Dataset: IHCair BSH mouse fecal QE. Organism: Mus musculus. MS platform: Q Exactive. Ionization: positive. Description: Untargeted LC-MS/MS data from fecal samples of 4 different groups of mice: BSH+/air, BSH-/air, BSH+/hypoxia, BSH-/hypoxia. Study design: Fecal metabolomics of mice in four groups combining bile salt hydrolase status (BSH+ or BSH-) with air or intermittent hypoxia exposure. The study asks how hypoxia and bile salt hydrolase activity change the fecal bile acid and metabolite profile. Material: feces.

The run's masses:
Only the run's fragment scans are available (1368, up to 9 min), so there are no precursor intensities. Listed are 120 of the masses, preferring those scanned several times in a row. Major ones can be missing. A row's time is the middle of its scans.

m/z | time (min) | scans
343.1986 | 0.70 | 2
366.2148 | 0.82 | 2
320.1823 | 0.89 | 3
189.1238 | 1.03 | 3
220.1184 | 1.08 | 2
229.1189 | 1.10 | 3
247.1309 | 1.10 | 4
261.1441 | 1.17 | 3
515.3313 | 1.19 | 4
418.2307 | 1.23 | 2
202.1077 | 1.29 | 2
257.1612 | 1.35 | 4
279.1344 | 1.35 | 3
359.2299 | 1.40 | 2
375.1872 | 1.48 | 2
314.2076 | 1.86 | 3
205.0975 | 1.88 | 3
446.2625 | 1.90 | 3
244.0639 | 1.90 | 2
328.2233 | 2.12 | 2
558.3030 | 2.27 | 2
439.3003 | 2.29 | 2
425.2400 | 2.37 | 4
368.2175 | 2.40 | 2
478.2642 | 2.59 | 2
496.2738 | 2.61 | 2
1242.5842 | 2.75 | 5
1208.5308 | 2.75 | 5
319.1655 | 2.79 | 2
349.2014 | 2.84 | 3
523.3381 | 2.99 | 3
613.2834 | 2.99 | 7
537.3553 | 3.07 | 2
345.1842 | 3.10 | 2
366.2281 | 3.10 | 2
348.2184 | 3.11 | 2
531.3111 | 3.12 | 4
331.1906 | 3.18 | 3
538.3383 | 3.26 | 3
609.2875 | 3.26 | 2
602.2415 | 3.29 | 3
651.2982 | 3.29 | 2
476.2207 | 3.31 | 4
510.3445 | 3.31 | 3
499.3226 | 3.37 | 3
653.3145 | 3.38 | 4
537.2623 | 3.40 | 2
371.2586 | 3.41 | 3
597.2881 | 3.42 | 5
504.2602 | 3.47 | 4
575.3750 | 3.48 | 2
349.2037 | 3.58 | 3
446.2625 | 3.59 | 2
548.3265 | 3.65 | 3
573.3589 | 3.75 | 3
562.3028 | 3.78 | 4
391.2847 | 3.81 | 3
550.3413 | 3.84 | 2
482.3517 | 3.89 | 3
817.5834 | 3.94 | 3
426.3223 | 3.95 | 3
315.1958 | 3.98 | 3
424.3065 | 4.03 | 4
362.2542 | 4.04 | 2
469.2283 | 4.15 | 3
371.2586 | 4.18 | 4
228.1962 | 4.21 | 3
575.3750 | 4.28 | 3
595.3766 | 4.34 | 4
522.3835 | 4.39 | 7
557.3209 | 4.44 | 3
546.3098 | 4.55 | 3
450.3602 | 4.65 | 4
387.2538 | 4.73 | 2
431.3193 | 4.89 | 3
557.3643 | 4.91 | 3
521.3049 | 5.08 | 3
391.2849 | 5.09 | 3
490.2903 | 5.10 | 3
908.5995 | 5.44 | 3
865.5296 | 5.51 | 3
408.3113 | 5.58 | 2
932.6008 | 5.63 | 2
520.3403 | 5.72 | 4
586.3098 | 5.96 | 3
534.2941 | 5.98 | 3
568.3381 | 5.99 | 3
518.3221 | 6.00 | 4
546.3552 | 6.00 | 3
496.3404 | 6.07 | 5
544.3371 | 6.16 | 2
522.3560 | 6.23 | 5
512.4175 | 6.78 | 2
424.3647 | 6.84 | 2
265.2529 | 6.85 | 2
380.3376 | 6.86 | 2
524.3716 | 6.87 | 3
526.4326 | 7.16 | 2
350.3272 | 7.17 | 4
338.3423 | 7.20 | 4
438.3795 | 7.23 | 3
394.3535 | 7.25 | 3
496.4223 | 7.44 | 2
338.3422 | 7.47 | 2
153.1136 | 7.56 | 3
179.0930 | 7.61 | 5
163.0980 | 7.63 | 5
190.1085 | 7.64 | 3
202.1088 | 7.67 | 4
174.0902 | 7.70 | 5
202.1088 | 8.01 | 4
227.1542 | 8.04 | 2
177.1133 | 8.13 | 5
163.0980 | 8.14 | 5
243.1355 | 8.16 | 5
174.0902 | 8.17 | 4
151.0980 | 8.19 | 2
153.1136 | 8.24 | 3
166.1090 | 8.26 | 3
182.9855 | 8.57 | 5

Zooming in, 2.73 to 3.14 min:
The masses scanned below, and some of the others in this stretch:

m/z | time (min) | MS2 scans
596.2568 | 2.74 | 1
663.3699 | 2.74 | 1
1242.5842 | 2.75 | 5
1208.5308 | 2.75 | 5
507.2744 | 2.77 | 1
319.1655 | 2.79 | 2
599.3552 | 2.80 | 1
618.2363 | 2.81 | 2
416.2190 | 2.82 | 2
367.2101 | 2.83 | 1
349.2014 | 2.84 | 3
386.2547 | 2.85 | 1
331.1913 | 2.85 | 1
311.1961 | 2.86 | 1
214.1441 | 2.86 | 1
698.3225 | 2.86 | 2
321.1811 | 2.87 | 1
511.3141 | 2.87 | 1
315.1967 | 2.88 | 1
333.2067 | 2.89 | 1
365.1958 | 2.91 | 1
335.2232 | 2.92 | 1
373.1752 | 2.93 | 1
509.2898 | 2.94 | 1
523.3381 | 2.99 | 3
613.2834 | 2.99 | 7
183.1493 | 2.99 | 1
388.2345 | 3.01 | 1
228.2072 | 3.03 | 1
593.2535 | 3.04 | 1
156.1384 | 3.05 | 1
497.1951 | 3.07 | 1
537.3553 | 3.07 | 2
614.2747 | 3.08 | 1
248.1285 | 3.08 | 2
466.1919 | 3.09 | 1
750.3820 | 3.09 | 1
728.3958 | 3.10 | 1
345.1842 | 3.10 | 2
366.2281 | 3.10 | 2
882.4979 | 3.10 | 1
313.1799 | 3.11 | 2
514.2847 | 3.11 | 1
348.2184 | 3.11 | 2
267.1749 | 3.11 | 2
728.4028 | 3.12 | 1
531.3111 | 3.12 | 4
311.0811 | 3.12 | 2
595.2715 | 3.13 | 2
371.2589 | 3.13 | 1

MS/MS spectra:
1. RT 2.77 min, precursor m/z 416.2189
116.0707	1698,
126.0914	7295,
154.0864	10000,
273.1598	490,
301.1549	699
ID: Ion C22H30N3O5+, likely [M+H]+ of C22H29N3O5; structure open. (p = 1.00)

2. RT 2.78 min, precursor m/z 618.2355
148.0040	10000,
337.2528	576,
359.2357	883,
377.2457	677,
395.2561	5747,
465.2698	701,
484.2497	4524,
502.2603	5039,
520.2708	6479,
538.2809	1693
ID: Assigned ions: 538.2809 C26H45NNaO7S+, 520.2708 C26H43NNaO6S+. Tentatively 3-Sulfocholyltaurine, CC(CCC(=O)NCCS(=O)(=O)O)C1CCC2C3C(O)CC4CC(OS(=O)(=O)O)CCC4(C)C3CC(O)C12C or a related isomer (C26H45NO10S2, [M+Na]+). (p = 0.52). Likely class: Steroids and steroid derivatives.
Candidates for C26H45NO10S2 [M+Na]+, with the chance of each: 3-Sulfocholyltaurine, CC(CCC(=O)NCCS(=O)(=O)O)C1CCC2C3C(O)CC4CC(OS(=O)(=O)O)CCC4(C)C3CC(O)C12C (14%); CC(CCC(=O)NCCS(=O)(=O)O)C1CCC2C3C(OS(=O)(=O)O)CC4CC(O)CCC4(C)C3CC(O)C12C (9%); CC(CCC(=O)NCCS(=O)(=O)O)C1CCC2C3C(OS(=O)(=O)O)C(O)C4CC(O)CCC4(C)C3CCC12C (7%); none of these (70%)

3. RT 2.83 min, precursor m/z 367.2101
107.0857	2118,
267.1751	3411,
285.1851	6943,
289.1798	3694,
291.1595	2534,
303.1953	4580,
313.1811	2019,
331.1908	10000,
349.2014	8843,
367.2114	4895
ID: Assigned ions: 349.2014 C20H29O5+, 331.1908 C20H27O4+, 303.1953 C19H27O3+, 285.1851 C19H25O2+. Ion C20H31O6+, likely [M+H]+ of C20H30O6; structure open. (p = 0.88)

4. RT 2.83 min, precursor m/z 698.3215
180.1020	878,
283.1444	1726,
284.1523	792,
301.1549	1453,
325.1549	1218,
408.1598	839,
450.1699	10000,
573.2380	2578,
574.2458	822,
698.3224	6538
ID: Assigned ions: 573.2380 C28H37N4O7S+, 450.1699 C21H28N3O6S+, 408.1598 C19H26N3O5S+, 180.1020 C10H14NO2+. Best ion formula, uncertain: C35H48N5O8S+. (p = 0.74).
Candidates for C35H47N5O8S [M+H]+, with the chance of each: C=CC1=C(C)C(Cc2[nH]c(Cc3[nH]c(CC4NC(=O)C(CC)=C4C)c(C)c3CCC(=O)O)c(CCC(=O)NCCS(=O)(=O)O)c2C)NC1=O (in silico) (15%); none of these (85%)

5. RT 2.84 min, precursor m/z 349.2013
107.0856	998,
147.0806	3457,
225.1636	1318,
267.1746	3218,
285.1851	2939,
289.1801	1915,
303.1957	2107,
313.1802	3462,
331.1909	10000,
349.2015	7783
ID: Ion formula C20H29O5+; adduct and structure open. (p = 1.00)

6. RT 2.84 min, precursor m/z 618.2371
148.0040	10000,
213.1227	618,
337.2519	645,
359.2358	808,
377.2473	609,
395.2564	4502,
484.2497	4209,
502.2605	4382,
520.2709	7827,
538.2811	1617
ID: Precursor loses SO3 to 538.2811. Fragments: 538.2811 C26H45NNaO7S+, 520.2709 C26H43NNaO6S+. Tentatively 3-Sulfocholyltaurine, CC(CCC(=O)NCCS(=O)(=O)O)C1CCC2C3C(O)CC4CC(OS(=O)(=O)O)CCC4(C)C3CC(O)C12C or a related isomer (C26H45NO10S2, [M+Na]+). (p = 0.52). Likely class: Steroids and steroid derivatives.
Candidates for C26H45NO10S2 [M+Na]+, with the chance of each: 3-Sulfocholyltaurine, CC(CCC(=O)NCCS(=O)(=O)O)C1CCC2C3C(O)CC4CC(OS(=O)(=O)O)CCC4(C)C3CC(O)C12C (14%); CC(CCC(=O)NCCS(=O)(=O)O)C1CCC2C3C(OS(=O)(=O)O)CC4CC(O)CCC4(C)C3CC(O)C12C (9%); CC(CCC(=O)NCCS(=O)(=O)O)C1CCC2C3C(OS(=O)(=O)O)C(O)C4CC(O)CCC4(C)C3CCC12C (7%); none of these (70%)

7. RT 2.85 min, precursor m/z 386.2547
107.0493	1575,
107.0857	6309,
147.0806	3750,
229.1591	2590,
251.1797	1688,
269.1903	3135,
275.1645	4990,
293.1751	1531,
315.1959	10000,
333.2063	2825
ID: Assigned ions: 315.1959 C20H27O3+, 275.1645 C17H23O3+, 107.0857 C8H11+. Ion C20H36NO6+, likely [M+NH4]+ of C20H32O6; structure open. (p = 0.97) Likely class: Prenol lipids.

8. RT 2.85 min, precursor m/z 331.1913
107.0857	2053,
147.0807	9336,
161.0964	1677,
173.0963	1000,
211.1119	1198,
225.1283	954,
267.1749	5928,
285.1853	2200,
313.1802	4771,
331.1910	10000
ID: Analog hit: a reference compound | CC1(C(=O)O)CCCC2(C)C1CCC13CC(CCC21)C1(CO)OC31 | [M+H-H2O]+ | delta +13.9793 | +O -H2. 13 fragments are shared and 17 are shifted. Ion formula C20H27O4+. The scaffold is a hypothesis.

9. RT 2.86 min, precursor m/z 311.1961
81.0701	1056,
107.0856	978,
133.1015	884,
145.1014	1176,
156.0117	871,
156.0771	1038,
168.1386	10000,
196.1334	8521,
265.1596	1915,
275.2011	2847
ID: Best ion formula, uncertain: C16H27N2O4+. This spectrum alone may not be enough to confirm it. (p = 0.67)

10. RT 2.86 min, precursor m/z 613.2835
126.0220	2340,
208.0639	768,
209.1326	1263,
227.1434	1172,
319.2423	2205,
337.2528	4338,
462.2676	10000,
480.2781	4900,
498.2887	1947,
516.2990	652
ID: Ion formula C26H49N2O10S2+; adduct and structure open. (p = 0.97) Likely class: Steroids and steroid derivatives.

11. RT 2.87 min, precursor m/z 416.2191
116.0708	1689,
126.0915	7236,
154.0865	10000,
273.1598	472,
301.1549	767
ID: Ion C22H30N3O5+, likely [M+H]+ of C22H29N3O5; structure open. (p = 1.00)

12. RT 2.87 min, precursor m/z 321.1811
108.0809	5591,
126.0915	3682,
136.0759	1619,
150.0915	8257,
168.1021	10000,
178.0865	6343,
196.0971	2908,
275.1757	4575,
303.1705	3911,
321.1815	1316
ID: Peaks explained: 178.0865 C10H12NO2+, 168.1021 C9H14NO2+, 150.0915 C9H12NO+. Ion C17H25N2O4+, likely [M+H]+ of C17H24N2O4; structure open. (p = 0.92)

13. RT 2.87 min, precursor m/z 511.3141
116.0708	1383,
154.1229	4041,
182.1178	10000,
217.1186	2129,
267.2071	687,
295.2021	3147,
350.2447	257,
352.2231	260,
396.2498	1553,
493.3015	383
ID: Assigned product ions: 182.1178 C10H16NO2+, 154.1229 C9H16NO+. Ion C25H43N4O7+, likely [M+H]+ of C25H42N4O7; structure open. (p = 0.92)

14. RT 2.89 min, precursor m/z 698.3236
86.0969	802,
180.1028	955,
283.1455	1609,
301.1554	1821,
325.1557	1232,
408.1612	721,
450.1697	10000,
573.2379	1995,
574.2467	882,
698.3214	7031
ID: Assigned ions: 573.2379 C28H37N4O7S+, 450.1697 C21H28N3O6S+. Best ion formula, uncertain: C35H48N5O8S+. (p = 0.74).
Candidates for C35H47N5O8S [M+H]+, with the chance of each: C=CC1=C(C)C(Cc2[nH]c(Cc3[nH]c(CC4NC(=O)C(CC)=C4C)c(C)c3CCC(=O)O)c(CCC(=O)NCCS(=O)(=O)O)c2C)NC1=O (in silico) (15%); none of these (85%)

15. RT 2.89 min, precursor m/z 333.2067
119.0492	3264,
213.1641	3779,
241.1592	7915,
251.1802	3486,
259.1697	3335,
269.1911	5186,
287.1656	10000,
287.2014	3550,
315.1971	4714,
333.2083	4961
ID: Elutes with scan 7, and the two masses fit one molecule, C20H32O6, as [M+NH4]+ there and [M+H-2H2O]+ here. That would make the ion C20H29O4+.

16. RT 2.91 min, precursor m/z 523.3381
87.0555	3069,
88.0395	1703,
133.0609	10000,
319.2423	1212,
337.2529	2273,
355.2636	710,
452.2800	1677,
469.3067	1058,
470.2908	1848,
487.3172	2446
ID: Ion C28H47N2O7+, likely [M+H]+ of C28H46N2O7; structure open. (p = 0.98) Likely class: Steroids and steroid derivatives.

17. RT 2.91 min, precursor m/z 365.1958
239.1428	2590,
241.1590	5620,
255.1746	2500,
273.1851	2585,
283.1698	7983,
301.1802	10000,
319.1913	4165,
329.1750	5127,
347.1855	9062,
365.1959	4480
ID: Assigned product ions: 347.1855 C20H27O5+, 301.1802 C19H25O3+, 283.1698 C19H23O2+. Ion C20H29O6+, likely [M+H]+ of C20H28O6; structure open. (p = 0.82).
Candidates for C20H28O6 [M+H]+, with the chance of each: Amarolide, CC1CC(O)C(=O)C2(C)C1CC1OC(=O)CC3C(C)C(=O)C(O)C2C13C (19%); CC12CCC3C(CC(=O)O1)(C2)C(=O)CC1C(C)(C(=O)O)CCC(O)C13C (11%); none of these (70%)

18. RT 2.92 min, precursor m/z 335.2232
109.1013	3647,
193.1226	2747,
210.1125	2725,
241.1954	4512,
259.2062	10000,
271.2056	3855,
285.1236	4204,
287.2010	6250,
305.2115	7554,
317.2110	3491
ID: Ion C20H31O4+, likely [M+H]+ of C20H30O4; structure open. (p = 0.87)

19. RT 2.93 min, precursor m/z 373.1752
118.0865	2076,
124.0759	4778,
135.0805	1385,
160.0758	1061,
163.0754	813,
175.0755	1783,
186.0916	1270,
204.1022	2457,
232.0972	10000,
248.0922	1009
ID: Small ions: 124.0759 C7H10NO+, 118.0865 C5H12NO2+. Ranked ion formulas (unconfirmed): C20H25N2O5+ 0.49. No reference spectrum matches.

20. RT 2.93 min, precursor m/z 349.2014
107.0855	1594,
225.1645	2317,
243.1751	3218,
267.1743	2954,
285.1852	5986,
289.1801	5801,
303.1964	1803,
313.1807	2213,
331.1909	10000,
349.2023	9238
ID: Ion formula C20H29O5+; adduct and structure open. (p = 1.00)

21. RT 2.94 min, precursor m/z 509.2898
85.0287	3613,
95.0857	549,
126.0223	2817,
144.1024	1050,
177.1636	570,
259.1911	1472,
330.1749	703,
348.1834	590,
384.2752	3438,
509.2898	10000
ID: Ion C23H45N2O8S+, likely [M+H]+ of C23H44N2O8S; structure open. (p = 0.95). Likely class: Fatty Acyls.
Candidates for C23H44N2O8S [M+H]+, with the chance of each: C[N+](C)(C)CC(CC(=O)[O-])OC(=O)CCCCCCCCCCCCC(=O)NCCS(=O)(=O)O (in silico) (22%); none of these (78%)

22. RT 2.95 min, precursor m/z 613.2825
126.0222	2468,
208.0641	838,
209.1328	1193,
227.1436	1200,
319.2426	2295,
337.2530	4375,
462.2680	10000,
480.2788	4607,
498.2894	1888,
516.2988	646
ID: Ion formula C26H49N2O10S2+; adduct and structure open. (p = 0.97)

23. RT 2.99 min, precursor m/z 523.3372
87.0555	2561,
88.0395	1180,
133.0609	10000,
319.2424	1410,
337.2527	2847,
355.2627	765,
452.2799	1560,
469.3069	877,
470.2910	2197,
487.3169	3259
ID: Fragment formulas: 487.3169 C28H43N2O5+, 470.2910 C28H40NO5+, 452.2799 C28H38NO4+, 133.0609 C4H9N2O3+, 88.0395 C3H6NO2+, 87.0555 C3H7N2O+. Ion C28H47N2O7+, likely [M+H]+ of C28H46N2O7; structure open. (p = 0.98) Likely class: Steroids and steroid derivatives.

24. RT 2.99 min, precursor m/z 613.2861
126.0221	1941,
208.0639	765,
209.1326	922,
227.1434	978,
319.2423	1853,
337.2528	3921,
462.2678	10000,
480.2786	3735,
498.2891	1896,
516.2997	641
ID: Assigned product ions: 516.2997 C26H46NO7S+, 227.1434 C16H19O+, 208.0639 C7H14NO4S+, 126.0221 C2H8NO3S+. Ion formula C26H49N2O10S2+; adduct and structure open.

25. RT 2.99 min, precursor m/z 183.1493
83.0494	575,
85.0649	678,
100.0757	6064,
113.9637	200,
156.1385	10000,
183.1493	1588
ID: Ion formula C10H19N2O+; adduct and structure open. (p = 1.00)

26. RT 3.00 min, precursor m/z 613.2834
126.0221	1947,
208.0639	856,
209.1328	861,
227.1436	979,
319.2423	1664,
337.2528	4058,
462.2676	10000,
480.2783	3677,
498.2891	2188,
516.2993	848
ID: Ion formula C26H49N2O10S2+; adduct and structure open.

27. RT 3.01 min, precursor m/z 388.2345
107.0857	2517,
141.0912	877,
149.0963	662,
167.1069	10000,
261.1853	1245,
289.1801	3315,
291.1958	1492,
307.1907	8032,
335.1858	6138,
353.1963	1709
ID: Precursor loses H2O + NH3 to 353.1963. Ion C19H34NO7+, likely [M+NH4]+ of C19H30O7; structure open. (p = 0.75)

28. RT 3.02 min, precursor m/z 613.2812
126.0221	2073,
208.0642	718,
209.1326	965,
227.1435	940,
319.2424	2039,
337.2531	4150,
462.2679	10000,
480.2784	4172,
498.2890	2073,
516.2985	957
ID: Ion formula C26H49N2O10S2+; adduct and structure open.

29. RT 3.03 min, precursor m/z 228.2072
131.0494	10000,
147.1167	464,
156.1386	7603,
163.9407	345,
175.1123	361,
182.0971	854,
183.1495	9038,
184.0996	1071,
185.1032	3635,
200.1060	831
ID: Precursor loses C2H7N to 183.1495. Best ion formula, uncertain: C12H26N3O+. This spectrum alone may not be enough to confirm it. (p = 0.71)

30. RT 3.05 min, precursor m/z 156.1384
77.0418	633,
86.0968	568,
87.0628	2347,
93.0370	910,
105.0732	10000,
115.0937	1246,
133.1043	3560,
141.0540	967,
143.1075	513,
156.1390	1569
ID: Ion formula C9H18NO+; adduct and structure open. May be an in-source fragment. Some main peaks are unassigned, so the spectrum may be mixed.

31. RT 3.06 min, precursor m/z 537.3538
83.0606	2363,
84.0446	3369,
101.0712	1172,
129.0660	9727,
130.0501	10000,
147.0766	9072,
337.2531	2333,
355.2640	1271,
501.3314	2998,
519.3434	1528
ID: Assigned product ions: 130.0501 C5H8NO3+, 129.0660 C5H9N2O2+. Gln-CA, CC(CCC(=O)NC(CCC(N)=O)C(=O)O)C1CCC2C3C(O)CC4CC(O)CCC4(C)C3CC(O)C12C or a close isomer (C29H48N2O7, [M+H]+). (p = 0.95)

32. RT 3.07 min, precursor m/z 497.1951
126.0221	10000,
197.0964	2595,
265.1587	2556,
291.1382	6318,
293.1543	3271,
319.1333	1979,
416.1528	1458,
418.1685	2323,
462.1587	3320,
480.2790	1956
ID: Precursor loses H2O + NH3 to 462.1587. Ion C23H33N2O8S+, likely [M+NH4]+ of C23H29NO8S; structure open. (p = 0.89)

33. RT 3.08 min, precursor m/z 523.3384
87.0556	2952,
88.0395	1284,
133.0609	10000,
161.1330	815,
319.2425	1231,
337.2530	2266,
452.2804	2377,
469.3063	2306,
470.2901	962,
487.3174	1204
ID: Ion C28H47N2O7+, likely [M+H]+ of C28H46N2O7; structure open. (p = 0.97) Likely class: Steroids and steroid derivatives.

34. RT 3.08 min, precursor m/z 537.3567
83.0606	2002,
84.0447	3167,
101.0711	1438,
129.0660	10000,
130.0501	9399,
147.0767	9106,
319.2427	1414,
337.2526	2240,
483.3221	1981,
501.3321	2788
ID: Fragment formulas: 147.0767 C5H11N2O3+, 130.0501 C5H8NO3+, 129.0660 C5H9N2O2+. Ion C29H49N2O7+, likely [M+H]+ of C29H48N2O7; structure open. (p = 0.95) Likely class: Steroids and steroid derivatives.

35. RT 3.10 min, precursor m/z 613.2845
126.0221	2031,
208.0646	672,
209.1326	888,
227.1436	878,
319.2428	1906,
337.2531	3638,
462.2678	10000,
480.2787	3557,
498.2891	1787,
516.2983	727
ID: Ion formula C26H49N2O10S2+; adduct and structure open.

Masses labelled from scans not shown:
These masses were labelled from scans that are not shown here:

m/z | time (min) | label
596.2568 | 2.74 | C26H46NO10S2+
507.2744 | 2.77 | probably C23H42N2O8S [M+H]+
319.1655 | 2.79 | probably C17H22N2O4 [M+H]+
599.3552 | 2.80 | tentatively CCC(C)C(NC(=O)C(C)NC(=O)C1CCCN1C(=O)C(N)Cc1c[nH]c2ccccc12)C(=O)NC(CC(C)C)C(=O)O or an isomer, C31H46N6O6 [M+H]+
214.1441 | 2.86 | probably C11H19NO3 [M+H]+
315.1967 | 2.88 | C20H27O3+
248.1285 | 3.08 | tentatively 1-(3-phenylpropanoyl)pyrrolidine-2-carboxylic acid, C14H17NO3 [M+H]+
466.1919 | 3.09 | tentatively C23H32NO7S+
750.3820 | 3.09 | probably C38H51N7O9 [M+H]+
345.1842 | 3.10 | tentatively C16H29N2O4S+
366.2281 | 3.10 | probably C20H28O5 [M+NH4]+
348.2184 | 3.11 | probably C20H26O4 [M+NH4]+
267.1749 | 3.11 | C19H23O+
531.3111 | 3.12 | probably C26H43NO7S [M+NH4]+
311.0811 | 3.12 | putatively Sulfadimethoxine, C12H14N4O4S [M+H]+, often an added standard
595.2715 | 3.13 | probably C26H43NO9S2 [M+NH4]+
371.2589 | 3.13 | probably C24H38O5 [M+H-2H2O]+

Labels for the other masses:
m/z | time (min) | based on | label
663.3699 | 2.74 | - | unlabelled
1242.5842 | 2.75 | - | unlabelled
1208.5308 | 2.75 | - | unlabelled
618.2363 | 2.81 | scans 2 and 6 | tentatively 3-Sulfocholyltaurine or an isomer, C26H45NO10S2 [M+Na]+
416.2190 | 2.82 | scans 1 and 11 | probably C22H29N3O5 [M+H]+
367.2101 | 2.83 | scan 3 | probably C20H30O6 [M+H]+
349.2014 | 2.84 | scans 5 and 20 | C20H29O5+
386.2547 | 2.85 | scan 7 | probably C20H32O6 [M+NH4]+
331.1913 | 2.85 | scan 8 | C20H27O4+
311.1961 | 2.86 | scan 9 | tentatively C16H27N2O4+
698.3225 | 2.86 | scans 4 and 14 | tentatively C35H48N5O8S+
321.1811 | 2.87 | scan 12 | probably C17H24N2O4 [M+H]+
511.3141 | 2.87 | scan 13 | probably C25H42N4O7 [M+H]+
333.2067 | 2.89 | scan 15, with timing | probably [M+H-2H2O]+ of the molecule that gives 386.2547 (C20H32O6)
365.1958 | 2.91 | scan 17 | probably C20H28O6 [M+H]+
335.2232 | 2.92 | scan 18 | probably C20H30O4 [M+H]+
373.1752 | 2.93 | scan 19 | unlabelled
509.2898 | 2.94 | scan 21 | probably C23H44N2O8S [M+H]+
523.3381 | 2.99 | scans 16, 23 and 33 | probably C28H46N2O7 [M+H]+
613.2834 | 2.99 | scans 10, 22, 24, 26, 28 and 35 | C26H49N2O10S2+
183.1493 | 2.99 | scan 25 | C10H19N2O+
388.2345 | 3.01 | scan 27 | probably C19H30O7 [M+NH4]+
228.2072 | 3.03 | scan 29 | tentatively C12H26N3O+
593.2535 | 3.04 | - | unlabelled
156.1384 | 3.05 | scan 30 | probably C9H18NO+ (the spectrum may be mixed)
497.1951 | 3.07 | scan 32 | probably C23H29NO8S [M+NH4]+
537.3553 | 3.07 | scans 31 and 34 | Gln-CA or an isomer, C29H48N2O7 [M+H]+
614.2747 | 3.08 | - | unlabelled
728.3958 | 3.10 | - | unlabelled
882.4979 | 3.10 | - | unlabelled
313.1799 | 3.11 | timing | probably [M+H-2H2O]+ of the molecule that gives 366.2281 (C20H28O5)
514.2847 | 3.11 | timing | probably [M+H]+ of the molecule that gives 531.3111 (C26H43NO7S)
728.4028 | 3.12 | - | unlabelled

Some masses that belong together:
- At 2.85 min, 2 masses probably come from one molecule, C20H32O6: 386.2547 [M+NH4]+ and 333.2067 [M+H-2H2O]+.
- At 3.10 min, 2 masses probably come from one molecule, C20H28O5: 366.2281 [M+NH4]+ and 313.1799 [M+H-2H2O]+.
- At 3.12 min, 2 masses probably come from one molecule, C26H43NO7S: 531.3111 [M+NH4]+ and 514.2847 [M+H]+.